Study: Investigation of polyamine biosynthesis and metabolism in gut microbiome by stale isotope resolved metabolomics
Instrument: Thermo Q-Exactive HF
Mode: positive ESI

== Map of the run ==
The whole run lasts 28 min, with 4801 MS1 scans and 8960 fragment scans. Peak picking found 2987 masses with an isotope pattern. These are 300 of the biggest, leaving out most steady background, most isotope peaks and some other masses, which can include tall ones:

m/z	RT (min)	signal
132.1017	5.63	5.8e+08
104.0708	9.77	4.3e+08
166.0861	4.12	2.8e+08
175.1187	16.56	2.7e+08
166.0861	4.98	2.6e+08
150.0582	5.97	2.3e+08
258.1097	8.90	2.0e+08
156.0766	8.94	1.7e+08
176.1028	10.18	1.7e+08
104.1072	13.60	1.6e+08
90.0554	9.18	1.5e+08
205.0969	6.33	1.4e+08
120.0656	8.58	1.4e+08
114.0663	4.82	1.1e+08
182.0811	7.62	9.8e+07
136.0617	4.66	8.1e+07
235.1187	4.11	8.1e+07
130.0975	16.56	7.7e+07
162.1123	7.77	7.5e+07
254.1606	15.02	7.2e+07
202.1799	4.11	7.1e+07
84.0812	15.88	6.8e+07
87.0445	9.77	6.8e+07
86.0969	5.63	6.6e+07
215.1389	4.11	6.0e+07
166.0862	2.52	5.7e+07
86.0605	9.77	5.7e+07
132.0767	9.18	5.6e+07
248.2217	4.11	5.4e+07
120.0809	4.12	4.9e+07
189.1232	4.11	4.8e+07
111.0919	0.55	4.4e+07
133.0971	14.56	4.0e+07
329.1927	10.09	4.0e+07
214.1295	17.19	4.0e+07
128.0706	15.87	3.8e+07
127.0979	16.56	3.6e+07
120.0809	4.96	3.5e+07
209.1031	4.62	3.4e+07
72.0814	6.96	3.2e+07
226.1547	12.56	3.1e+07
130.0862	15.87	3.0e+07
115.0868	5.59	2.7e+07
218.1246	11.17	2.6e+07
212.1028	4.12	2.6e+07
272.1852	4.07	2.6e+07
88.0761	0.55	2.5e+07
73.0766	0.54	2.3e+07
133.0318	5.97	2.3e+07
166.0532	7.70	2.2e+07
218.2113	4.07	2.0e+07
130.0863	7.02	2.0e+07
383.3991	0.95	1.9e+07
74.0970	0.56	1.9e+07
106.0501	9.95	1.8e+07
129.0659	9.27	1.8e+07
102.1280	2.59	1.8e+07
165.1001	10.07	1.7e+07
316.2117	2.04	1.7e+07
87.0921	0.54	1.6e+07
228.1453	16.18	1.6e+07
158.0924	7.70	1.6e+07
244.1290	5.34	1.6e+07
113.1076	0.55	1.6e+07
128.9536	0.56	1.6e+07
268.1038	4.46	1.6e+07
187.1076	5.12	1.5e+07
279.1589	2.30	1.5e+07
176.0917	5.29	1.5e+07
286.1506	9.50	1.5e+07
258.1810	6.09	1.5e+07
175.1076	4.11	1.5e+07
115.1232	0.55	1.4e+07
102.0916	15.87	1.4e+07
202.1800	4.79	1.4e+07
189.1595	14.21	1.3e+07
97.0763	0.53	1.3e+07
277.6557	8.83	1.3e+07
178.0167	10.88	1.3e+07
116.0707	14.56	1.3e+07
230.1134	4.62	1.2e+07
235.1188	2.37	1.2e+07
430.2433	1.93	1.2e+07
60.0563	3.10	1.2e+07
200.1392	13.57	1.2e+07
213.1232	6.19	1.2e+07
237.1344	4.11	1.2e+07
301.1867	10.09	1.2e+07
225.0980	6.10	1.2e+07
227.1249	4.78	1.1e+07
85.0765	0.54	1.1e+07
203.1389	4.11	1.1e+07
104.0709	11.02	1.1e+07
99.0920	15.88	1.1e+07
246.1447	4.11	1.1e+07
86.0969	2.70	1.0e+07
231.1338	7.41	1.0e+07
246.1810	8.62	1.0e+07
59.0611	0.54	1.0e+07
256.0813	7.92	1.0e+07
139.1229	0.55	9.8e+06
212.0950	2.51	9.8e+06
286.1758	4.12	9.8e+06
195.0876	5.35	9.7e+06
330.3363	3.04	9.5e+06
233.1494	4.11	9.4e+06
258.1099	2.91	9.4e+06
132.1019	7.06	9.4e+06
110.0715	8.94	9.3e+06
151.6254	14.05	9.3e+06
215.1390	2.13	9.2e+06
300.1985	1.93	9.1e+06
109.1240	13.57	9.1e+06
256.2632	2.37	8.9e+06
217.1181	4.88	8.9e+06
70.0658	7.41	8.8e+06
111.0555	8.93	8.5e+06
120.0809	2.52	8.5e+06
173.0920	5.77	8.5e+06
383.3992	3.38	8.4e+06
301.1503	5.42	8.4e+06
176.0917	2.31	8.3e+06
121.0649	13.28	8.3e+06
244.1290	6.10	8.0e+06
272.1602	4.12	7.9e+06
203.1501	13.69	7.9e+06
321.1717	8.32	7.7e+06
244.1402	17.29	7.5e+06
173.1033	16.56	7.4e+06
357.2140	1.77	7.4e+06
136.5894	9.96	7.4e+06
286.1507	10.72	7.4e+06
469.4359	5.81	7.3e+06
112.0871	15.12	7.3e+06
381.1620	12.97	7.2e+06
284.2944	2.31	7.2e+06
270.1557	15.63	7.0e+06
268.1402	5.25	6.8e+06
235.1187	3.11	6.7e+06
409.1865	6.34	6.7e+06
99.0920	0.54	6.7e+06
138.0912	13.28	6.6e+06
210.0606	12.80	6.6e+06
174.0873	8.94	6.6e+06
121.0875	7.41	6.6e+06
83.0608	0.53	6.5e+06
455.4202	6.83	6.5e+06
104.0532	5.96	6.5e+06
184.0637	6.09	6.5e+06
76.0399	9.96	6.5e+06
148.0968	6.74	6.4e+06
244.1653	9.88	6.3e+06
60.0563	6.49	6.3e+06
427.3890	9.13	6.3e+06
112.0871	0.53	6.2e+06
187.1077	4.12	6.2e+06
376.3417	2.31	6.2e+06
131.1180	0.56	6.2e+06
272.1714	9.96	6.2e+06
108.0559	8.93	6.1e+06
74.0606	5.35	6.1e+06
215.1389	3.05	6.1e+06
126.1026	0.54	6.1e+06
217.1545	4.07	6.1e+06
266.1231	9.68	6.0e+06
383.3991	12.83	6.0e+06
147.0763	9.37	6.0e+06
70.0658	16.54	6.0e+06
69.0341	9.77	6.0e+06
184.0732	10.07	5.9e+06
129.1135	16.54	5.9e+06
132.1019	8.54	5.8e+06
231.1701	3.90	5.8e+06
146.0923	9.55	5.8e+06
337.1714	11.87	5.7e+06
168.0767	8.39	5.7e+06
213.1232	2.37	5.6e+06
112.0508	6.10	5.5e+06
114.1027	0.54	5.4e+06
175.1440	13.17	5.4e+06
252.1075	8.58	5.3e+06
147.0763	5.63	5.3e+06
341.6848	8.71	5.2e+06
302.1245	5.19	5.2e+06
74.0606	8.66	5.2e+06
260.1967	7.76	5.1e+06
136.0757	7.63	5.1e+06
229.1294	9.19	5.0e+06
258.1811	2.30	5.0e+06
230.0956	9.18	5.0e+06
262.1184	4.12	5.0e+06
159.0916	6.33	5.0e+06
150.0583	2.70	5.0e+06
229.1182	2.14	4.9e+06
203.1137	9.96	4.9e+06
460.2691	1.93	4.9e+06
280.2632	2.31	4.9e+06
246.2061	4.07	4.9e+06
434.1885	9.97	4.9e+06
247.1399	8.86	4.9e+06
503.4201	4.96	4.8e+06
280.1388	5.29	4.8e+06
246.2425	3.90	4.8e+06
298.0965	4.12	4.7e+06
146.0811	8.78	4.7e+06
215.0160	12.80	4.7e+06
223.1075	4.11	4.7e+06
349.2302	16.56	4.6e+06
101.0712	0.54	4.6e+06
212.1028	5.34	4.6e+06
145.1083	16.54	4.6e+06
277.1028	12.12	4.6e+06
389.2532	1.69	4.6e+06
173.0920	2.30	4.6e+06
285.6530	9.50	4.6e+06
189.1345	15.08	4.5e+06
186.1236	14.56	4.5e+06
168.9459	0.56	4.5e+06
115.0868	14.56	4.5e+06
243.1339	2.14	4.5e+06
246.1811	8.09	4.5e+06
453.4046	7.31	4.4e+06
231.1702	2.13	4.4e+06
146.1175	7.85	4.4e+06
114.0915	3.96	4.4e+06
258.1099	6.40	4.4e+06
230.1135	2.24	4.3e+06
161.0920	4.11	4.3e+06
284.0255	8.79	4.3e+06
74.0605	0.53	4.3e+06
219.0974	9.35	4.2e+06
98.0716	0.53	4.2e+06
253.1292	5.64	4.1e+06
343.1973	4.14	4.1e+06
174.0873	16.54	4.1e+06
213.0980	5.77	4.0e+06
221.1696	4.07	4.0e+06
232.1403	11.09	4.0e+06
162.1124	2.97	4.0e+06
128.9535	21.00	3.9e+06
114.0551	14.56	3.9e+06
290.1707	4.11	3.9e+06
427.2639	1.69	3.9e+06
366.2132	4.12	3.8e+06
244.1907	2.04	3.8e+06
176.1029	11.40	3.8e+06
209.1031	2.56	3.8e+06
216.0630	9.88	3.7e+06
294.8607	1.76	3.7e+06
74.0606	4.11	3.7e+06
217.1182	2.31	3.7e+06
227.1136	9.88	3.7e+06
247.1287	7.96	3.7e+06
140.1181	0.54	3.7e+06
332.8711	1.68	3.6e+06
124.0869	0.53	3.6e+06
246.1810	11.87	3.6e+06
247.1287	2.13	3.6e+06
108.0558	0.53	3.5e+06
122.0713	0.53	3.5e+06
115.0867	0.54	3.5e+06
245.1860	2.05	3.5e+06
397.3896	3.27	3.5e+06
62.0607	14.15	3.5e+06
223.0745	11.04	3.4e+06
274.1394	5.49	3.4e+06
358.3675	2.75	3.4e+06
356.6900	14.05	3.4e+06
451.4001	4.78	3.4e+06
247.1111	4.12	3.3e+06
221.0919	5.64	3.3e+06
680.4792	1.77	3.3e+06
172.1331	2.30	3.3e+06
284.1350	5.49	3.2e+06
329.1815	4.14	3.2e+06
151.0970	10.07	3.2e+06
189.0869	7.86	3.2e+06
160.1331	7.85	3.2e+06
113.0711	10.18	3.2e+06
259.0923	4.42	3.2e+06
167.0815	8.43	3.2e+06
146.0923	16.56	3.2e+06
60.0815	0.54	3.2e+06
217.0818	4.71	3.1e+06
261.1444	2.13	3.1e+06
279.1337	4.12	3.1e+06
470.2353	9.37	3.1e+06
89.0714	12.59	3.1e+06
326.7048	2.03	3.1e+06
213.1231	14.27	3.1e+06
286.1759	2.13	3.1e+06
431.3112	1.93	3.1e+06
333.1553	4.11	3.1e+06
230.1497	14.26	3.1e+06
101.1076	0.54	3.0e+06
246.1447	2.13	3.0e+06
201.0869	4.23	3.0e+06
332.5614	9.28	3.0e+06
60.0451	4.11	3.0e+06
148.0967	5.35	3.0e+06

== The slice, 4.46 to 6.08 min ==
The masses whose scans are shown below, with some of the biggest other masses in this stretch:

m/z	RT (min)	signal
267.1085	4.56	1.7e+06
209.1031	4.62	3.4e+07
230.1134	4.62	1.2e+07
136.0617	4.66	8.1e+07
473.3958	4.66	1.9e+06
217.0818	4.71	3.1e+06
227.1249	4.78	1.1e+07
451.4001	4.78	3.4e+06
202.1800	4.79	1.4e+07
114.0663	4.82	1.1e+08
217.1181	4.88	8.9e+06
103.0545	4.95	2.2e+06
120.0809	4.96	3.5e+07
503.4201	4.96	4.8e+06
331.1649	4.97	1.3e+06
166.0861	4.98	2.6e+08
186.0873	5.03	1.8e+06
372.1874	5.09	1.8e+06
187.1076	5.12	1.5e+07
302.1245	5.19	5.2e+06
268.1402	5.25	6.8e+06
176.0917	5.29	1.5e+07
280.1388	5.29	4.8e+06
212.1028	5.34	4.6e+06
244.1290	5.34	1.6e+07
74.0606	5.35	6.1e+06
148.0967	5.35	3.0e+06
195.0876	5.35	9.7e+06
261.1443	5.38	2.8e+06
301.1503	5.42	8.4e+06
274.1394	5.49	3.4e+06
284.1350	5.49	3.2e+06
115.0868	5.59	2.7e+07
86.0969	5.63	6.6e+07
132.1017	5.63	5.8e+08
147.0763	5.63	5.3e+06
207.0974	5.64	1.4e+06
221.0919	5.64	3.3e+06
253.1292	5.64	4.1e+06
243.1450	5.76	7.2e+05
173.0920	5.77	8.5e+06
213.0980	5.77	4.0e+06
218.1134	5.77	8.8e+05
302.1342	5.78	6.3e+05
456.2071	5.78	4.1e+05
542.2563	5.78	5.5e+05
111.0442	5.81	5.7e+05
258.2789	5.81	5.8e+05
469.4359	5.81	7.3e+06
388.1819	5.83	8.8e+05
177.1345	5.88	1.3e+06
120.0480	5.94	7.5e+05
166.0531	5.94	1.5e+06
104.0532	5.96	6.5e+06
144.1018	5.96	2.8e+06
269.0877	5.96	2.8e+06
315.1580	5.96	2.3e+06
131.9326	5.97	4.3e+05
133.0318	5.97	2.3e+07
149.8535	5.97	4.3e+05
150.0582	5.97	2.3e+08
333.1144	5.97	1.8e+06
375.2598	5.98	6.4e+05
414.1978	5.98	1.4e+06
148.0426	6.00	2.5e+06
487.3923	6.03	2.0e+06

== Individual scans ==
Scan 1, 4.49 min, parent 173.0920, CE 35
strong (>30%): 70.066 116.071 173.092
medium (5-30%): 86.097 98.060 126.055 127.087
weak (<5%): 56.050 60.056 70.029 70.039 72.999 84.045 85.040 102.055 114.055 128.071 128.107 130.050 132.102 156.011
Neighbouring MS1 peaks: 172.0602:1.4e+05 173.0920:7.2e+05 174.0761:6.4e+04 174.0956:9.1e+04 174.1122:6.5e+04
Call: Ion formula C7H13N2O3+; adduct and structure open. Confidence 1.00. Class: Carboxylic acids and derivatives.
Peak formulas, by exact mass:
  70.066 C4H8N+
  86.097 C5H12N+
  98.060 C5H8NO+
  116.071 C5H10NO2+
  126.055 C6H8NO2+
  127.087 C6H11N2O+
  173.092 precursor

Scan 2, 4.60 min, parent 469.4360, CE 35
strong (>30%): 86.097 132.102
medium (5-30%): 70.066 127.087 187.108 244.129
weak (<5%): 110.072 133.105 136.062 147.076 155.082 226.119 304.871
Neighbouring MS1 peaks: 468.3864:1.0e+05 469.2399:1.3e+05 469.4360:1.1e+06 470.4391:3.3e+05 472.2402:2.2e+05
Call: Best ion formula, uncertain: C28H57N2O3+. Confidence 0.87. Class: Carboxylic acids and derivatives.
Peak formulas, by exact mass:
  70.066 C4H8N+
  86.097 C5H12N+
  127.087 C6H11N2O+
  132.102 C6H14NO2+
  155.082 C7H11N2O2+
  187.108 C8H15N2O3+

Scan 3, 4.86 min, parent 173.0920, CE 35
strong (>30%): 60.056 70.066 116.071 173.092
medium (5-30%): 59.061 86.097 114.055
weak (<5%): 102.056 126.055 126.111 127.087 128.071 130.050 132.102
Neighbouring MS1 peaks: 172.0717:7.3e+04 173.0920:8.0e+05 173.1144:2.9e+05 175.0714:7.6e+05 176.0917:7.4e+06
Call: [M+H]+ of C7H12N2O3: Glycyl-L-proline, NCC(=O)N1CCCC1C(=O)O, or an isomer much like it. Confidence 0.91. Class: Carboxylic acids and derivatives.
Peak formulas, by exact mass:
  59.061 C2H7N2+
  70.066 C4H8N+
  86.097 C5H12N+
  114.055 C5H8NO2+
  116.071 C5H10NO2+
  127.087 C6H11N2O+
  173.092 precursor

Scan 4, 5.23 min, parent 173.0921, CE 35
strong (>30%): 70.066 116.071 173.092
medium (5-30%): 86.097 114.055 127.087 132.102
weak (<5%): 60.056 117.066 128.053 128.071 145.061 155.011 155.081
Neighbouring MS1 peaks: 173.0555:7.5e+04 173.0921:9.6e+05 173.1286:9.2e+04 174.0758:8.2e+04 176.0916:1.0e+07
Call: Ion formula C7H13N2O3+; adduct and structure open. Confidence 1.00. Class: Carboxylic acids and derivatives.
Peak formulas, by exact mass:
  70.066 C4H8N+
  86.097 C5H12N+
  114.055 C5H8NO2+
  116.071 C5H10NO2+
  127.087 C6H11N2O+
  173.092 precursor

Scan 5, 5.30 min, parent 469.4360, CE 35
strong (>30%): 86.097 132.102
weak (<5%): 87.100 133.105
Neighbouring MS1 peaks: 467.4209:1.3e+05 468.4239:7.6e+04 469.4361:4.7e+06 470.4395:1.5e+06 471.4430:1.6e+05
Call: Best ion formula, uncertain: C28H57N2O3+. Confidence 0.87. Class: Carboxylic acids and derivatives.
Peak formulas, by exact mass:
  86.097 C5H12N+
  132.102 C6H14NO2+

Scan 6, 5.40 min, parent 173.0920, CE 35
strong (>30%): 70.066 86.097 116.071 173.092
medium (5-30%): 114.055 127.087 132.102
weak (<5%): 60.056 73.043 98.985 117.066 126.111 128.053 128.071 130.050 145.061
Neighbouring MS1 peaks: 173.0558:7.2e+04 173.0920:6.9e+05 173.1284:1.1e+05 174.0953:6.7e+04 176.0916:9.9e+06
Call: [M+H]+ of C7H12N2O3; a weak lead is Glycyl-L-proline, NCC(=O)N1CCCC1C(=O)O or something close to it. Confidence 0.53. Class: Carboxylic acids and derivatives.
Peak formulas, by exact mass:
  70.066 C4H8N+
  86.097 C5H12N+
  114.055 C5H8NO2+
  116.071 C5H10NO2+
  127.087 C6H11N2O+
  173.092 precursor

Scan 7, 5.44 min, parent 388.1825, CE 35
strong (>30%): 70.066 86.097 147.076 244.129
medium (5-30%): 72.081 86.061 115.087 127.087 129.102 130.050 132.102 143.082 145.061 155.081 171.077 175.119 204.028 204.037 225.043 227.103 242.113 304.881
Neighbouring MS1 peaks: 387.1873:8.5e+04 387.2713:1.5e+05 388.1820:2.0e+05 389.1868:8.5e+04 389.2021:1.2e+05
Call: Low-mass fragments fit 171.077 C7H11N2O3+, 155.081 C7H11N2O2+, 147.076 C5H11N2O3+, 145.061 C5H9N2O3+, 143.082 C6H11N2O2+, 132.102 C6H14NO2+, 130.050 C5H8NO3+, 129.102 C6H13N2O+, 127.087 C6H11N2O+, 115.087 C5H11N2O+, 86.097 C5H12N+, 86.061 C4H8NO+, 72.081 C4H10N+, 70.066 C4H8N+.

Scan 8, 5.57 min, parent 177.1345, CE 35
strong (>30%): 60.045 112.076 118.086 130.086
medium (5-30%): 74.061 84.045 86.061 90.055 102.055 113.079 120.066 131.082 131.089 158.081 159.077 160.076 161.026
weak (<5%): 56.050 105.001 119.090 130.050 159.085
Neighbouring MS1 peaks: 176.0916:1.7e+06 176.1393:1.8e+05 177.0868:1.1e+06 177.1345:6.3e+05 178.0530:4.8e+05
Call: Best ion formula, uncertain: C6H17N4O2+. Confidence 0.65. The spectrum may be mixed.
Peak formulas, by exact mass:
  56.050 C3H6N+
  60.045 C2H6NO+
  74.061 C3H8NO+
  84.045 C4H6NO+
  86.061 C4H8NO+
  90.055 C3H8NO2+
  102.055 C4H8NO2+
  118.086 C5H12NO2+
  131.082 C5H11N2O2+

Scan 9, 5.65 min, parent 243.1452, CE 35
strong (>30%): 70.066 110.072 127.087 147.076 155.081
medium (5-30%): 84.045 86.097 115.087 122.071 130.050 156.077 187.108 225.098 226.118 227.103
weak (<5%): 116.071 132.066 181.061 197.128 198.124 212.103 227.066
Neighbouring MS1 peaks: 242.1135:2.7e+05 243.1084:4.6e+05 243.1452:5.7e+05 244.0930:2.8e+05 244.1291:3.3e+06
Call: C10H19N4O3+; most likely C10H18N4O3 as [M+H]+. No structure assigned. Confidence 0.78.
Peak formulas, by exact mass:
  70.066 C4H8N+
  84.045 C4H6NO+
  86.097 C5H12N+
  110.072 C5H8N3+
  115.087 C5H11N2O+
  116.071 C5H10NO2+
  122.071 C6H8N3+
  127.087 C6H11N2O+
  130.050 C5H8NO3+
  132.066 C5H10NO3+
  147.076 C5H11N2O3+
  155.081 C7H11N2O2+
  156.077 C6H10N3O2+
  187.108 C8H15N2O3+
  212.103 C9H14N3O3+
  226.118 C10H16N3O3+

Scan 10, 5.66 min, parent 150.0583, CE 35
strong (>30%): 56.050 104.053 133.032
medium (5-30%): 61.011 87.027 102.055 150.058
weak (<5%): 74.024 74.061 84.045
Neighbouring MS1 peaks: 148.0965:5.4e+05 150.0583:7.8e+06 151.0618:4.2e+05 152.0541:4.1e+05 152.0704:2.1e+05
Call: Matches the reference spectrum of Methionine. Formula C5H11NO2S, ion [M+H]+, structure CSCCC(N)C(=O)O. Belongs to Organic acids and derivatives / Carboxylic acids and derivatives.
Peak formulas, by exact mass:
  56.050 C3H6N+
  61.011 C2H5S+
  74.024 C2H4NO2+
  74.061 C3H8NO+
  84.045 C4H6NO+
  87.027 C4H7S+
  102.055 C4H8NO2+
  104.053 C4H10NS+
  133.032 C5H9O2S+
  150.058 precursor

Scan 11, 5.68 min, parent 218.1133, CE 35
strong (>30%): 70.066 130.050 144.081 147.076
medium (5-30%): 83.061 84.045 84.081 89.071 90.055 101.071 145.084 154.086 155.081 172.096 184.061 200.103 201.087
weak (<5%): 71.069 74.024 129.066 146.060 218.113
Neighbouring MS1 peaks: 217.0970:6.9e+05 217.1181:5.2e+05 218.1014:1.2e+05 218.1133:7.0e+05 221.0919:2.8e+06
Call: C8H16N3O4+; most likely C8H15N3O4 as [M+H]+. No structure assigned. Confidence 0.99.
Peak formulas, by exact mass:
  70.066 C4H8N+
  74.024 C2H4NO2+
  83.061 C4H7N2+
  84.045 C4H6NO+
  84.081 C5H10N+
  89.071 C3H9N2O+
  90.055 C3H8NO2+
  101.071 C4H9N2O+
  130.050 C5H8NO3+
  147.076 C5H11N2O3+
  155.081 C7H11N2O2+
  200.103 C8H14N3O3+
  201.087 C8H13N2O4+
  218.113 precursor

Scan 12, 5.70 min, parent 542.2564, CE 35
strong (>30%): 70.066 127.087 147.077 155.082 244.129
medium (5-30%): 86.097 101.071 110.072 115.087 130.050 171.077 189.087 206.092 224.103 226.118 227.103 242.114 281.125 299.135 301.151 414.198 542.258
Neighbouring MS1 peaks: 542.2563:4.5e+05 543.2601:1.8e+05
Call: C22H36N7O9+; most likely C22H35N7O9 as [M+H]+. No structure assigned. Confidence 0.92. Class: Polypeptides. A better scan would help confirm this.
Peak formulas, by exact mass:
  70.066 C4H8N+
  86.097 C5H12N+
  101.071 C4H9N2O+
  110.072 C5H8N3+
  115.087 C5H11N2O+
  127.087 C6H11N2O+
  130.050 C5H8NO3+
  147.077 C5H11N2O3+
  155.082 C7H11N2O2+
  171.077 C7H11N2O3+
  189.087 C7H13N2O4+
  206.092 C10H12N3O2+
  224.103 C10H14N3O3+
  227.103 C10H15N2O4+
  242.114 C10H16N3O4+
  244.129 C10H18N3O4+
  414.198 C17H28N5O7+
  542.258 precursor

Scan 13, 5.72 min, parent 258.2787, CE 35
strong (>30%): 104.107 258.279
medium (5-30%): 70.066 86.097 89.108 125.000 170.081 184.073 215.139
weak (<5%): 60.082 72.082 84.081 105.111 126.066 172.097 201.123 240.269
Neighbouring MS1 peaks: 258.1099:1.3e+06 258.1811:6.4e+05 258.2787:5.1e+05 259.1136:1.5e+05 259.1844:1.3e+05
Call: Best ion formula, uncertain: C16H36NO+. Confidence 0.65. The spectrum may be mixed.
Peak formulas, by exact mass:
  70.066 C4H8N+
  84.081 C5H10N+
  86.097 C5H12N+
  104.107 C5H14NO+
  258.279 precursor

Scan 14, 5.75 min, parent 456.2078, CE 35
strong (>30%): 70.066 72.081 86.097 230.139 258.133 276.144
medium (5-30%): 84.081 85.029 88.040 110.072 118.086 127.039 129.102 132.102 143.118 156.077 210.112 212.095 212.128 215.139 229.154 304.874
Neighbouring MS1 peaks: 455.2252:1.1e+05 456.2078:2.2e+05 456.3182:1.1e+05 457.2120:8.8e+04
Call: C18H34NO12+; most likely C18H33NO12 as [M+H]+. No structure assigned. Confidence 0.85.
Peak formulas, by exact mass:
  70.066 C4H8N+
  72.081 C4H10N+
  84.081 C5H10N+
  85.029 C4H5O2+
  86.097 C5H12N+
  88.040 C3H6NO2+
  118.086 C5H12NO2+
  127.039 C6H7O3+
  132.102 C6H14NO2+
  210.112 C11H16NO3+
  212.128 C11H18NO3+
  230.139 C11H20NO4+
  258.133 C12H20NO5+
  276.144 C12H22NO6+

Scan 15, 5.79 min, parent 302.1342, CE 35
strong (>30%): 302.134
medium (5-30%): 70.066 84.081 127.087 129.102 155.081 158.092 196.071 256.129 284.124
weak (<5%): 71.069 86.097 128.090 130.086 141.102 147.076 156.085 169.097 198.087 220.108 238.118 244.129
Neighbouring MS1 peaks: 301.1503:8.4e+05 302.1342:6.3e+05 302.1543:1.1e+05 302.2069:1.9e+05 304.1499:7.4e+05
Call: [M+H]+ of C12H19N3O6; a weak lead is Glypromate, NCC(=O)N1CCCC1C(=O)NC(CCC(=O)O)C(=O)O or something close to it. Confidence 0.67.
Peak formulas, by exact mass:
  70.066 C4H8N+
  84.081 C5H10N+
  86.097 C5H12N+
  127.087 C6H11N2O+
  129.102 C6H13N2O+
  130.086 C6H12NO2+
  141.102 C7H13N2O+
  147.076 C5H11N2O3+
  155.081 C7H11N2O2+
  158.092 C6H12N3O2+
  169.097 C8H13N2O2+
  196.071 C8H10N3O3+
  198.087 C8H12N3O3+
  220.108 C11H14N3O2+
  244.129 C10H18N3O4+
  256.129 C11H18N3O4+
  284.124 C12H18N3O5+
  302.134 precursor

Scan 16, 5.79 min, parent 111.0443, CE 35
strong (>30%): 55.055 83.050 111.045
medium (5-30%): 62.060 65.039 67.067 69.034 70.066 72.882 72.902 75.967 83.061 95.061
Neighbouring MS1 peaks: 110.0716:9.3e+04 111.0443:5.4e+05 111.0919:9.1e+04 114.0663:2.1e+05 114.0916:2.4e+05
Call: Precursor loses CO to 83.050, C2H2O to 69.034, CH2O2 to 65.039. Low-mass fragments fit 83.050 C5H7O+, 69.034 C4H5O+, 62.060 C2H8NO+.

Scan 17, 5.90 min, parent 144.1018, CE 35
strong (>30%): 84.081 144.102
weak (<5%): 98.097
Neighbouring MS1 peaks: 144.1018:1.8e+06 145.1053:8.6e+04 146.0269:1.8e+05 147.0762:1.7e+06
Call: Ion formula C7H14NO2+; adduct and structure open. Confidence 0.98.
Peak formulas, by exact mass:
  84.081 C5H10N+
  144.102 precursor

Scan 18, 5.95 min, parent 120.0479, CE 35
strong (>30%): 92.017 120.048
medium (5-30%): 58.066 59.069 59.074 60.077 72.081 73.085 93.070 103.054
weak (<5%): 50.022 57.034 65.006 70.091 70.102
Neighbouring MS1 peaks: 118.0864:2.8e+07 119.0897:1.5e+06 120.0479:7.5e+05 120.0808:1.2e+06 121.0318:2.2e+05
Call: Precursor loses C2H4 to 92.017. Low-mass fragments fit 72.081 C4H10N+. The spectrum may be mixed.

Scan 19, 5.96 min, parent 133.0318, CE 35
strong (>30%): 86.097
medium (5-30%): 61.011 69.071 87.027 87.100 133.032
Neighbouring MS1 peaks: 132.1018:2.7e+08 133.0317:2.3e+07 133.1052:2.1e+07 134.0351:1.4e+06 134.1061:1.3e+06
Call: This mass peaks at the same time as that of scan 10, and the two masses fit one molecule, C5H11NO2S, as [M+H]+ there and [M+H-NH3]+ here. From this scan alone: Low-mass fragments fit 69.071 C5H9+. The spectrum may be mixed.

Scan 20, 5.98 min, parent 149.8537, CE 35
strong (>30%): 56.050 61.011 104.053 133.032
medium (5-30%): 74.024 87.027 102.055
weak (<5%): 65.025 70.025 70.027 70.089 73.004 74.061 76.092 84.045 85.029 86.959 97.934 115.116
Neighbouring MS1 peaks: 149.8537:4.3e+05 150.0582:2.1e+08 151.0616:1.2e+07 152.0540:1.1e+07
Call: Not annotated. The spectrum may be mixed.

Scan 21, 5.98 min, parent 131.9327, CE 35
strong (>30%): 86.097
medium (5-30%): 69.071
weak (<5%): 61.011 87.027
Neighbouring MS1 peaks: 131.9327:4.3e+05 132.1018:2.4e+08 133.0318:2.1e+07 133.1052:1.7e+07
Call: Unassigned. The spectrum may be mixed.

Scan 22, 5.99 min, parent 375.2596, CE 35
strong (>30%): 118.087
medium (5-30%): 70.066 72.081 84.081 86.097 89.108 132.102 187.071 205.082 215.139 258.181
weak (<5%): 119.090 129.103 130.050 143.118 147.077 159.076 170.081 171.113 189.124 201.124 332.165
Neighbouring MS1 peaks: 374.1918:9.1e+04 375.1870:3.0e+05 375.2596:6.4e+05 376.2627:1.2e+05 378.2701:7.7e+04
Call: Best ion formula, uncertain: C17H35N4O5+. Confidence 0.57.
Peak formulas, by exact mass:
  70.066 C4H8N+
  72.081 C4H10N+
  84.081 C5H10N+
  86.097 C5H12N+
  89.108 C4H13N2+
  118.087 C5H12NO2+
  132.102 C6H14NO2+
  143.118 C7H15N2O+
  147.077 C5H11N2O3+
  159.076 C6H11N2O3+
  187.071 C7H11N2O4+
  205.082 C7H13N2O5+
  215.139 C10H19N2O3+
  258.181 C12H24N3O3+

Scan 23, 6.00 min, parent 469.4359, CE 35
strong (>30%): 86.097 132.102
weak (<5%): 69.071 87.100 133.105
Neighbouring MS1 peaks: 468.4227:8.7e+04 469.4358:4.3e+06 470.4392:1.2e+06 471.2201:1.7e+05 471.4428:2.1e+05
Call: Best ion formula, uncertain: C28H57N2O3+. Confidence 0.87. Class: Carboxylic acids and derivatives.
Peak formulas, by exact mass:
  86.097 C5H12N+
  132.102 C6H14NO2+

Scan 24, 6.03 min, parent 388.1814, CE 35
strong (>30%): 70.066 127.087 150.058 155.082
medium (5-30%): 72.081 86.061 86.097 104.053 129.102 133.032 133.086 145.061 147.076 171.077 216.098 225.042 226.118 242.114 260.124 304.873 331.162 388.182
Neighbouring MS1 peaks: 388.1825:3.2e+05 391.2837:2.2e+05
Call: C15H26N5O7+; most likely C15H25N5O7 as [M+H]+. No structure assigned. Confidence 0.76.
Peak formulas, by exact mass:
  70.066 C4H8N+
  72.081 C4H10N+
  86.061 C4H8NO+
  86.097 C5H12N+
  127.087 C6H11N2O+
  129.102 C6H13N2O+
  133.086 C6H13O3+
  145.061 C5H9N2O3+
  147.076 C5H11N2O3+
  155.082 C7H11N2O2+
  171.077 C7H11N2O3+
  216.098 C8H14N3O4+
  225.042 C13H7NO3+•
  226.118 C10H16N3O3+
  242.114 C10H16N3O4+
  260.124 C10H18N3O5+
  331.162 C13H23N4O6+
  388.182 precursor

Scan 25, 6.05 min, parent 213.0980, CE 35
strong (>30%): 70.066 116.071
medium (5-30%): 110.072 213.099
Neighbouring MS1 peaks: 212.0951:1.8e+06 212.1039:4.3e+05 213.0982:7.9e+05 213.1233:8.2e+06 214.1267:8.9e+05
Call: Best ion formula, uncertain: C7H18NO4S+. The selected precursor is its M+1 isotope peak. Confidence 0.78. The spectrum may be mixed.

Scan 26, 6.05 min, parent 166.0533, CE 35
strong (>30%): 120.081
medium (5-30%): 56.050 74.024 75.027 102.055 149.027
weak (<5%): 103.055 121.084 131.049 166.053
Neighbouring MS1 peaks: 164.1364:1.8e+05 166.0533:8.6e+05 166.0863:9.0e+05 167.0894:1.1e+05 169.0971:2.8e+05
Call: Likely Methionine sulfoxide, C[S+]([O-])CCC(N)C(=O)O (C5H11NO3S, [M+H]+). Some main peaks are unassigned, so the spectrum may be mixed. The spectrum may be mixed.

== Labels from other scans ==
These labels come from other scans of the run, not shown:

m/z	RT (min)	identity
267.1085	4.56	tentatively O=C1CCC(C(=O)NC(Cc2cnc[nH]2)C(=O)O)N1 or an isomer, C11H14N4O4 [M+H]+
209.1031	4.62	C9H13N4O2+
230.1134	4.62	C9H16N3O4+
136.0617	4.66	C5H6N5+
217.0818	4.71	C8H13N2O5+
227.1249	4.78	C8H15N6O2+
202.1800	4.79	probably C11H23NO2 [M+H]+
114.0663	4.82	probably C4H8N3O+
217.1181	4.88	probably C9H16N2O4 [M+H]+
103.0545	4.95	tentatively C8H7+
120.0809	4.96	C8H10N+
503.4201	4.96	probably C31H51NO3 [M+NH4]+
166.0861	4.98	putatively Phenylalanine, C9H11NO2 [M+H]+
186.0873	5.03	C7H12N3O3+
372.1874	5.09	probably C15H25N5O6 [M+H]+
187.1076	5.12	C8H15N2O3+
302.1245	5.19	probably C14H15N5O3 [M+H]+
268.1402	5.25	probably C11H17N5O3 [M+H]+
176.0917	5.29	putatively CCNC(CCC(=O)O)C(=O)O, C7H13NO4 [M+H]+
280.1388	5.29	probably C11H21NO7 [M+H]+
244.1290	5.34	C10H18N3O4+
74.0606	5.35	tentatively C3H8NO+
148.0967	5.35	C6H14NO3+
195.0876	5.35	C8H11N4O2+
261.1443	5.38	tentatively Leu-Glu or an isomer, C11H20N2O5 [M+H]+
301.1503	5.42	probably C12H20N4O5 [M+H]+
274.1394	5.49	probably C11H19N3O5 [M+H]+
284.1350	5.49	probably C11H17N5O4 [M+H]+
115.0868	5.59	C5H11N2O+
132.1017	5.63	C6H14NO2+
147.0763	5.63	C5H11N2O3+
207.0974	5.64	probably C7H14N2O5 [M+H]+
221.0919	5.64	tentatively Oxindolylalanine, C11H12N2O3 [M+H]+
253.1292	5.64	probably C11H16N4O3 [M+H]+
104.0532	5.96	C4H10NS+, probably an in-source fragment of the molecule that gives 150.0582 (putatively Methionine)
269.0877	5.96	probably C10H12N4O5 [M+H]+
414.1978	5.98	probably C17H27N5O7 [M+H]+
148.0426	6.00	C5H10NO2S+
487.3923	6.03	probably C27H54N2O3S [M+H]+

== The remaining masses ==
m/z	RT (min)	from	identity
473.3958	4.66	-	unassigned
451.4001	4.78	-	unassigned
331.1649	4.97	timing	probably [2M+H]+ of the molecule that gives 166.0861 (putatively Phenylalanine)
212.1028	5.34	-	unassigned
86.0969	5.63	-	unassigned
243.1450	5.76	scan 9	probably C10H18N4O3 [M+H]+
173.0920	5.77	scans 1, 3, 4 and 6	Glycyl-L-proline or an isomer, C7H12N2O3 [M+H]+
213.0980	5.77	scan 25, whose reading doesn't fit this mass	unassigned
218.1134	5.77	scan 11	probably C8H15N3O4 [M+H]+
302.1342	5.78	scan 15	tentatively Glypromate or an isomer, C12H19N3O6 [M+H]+
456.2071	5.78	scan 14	probably C18H33NO12 [M+H]+
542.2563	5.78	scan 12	probably C22H35N7O9 [M+H]+
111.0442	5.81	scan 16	unassigned
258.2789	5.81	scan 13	tentatively C16H36NO+ (the spectrum may be mixed)
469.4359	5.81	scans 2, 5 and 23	tentatively C28H57N2O3+
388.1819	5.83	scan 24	probably C15H25N5O7 [M+H]+
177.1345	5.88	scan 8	tentatively C6H17N4O2+ (the spectrum may be mixed)
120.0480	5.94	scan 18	unassigned
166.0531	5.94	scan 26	likely Methionine sulfoxide, C5H11NO3S [M+H]+ (the spectrum may be mixed)
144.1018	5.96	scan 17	C7H14NO2+
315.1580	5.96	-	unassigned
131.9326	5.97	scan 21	unassigned
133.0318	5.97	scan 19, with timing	probably [M+H-NH3]+ of the molecule that gives 150.0582 (putatively Methionine)
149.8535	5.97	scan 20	unassigned
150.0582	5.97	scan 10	putatively Methionine, C5H11NO2S [M+H]+
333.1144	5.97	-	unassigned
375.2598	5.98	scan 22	tentatively C17H35N4O5+

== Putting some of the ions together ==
- At 4.98 min, 2 masses probably come from one molecule, putatively Phenylalanine (C9H11NO2): 166.0861 [M+H]+ and 331.1649 [2M+H]+.
- At 5.97 min, 3 masses probably come from one molecule, putatively Methionine (C5H11NO2S): 150.0582 [M+H]+, 133.0318 [M+H-NH3]+ and 104.0532 fragment.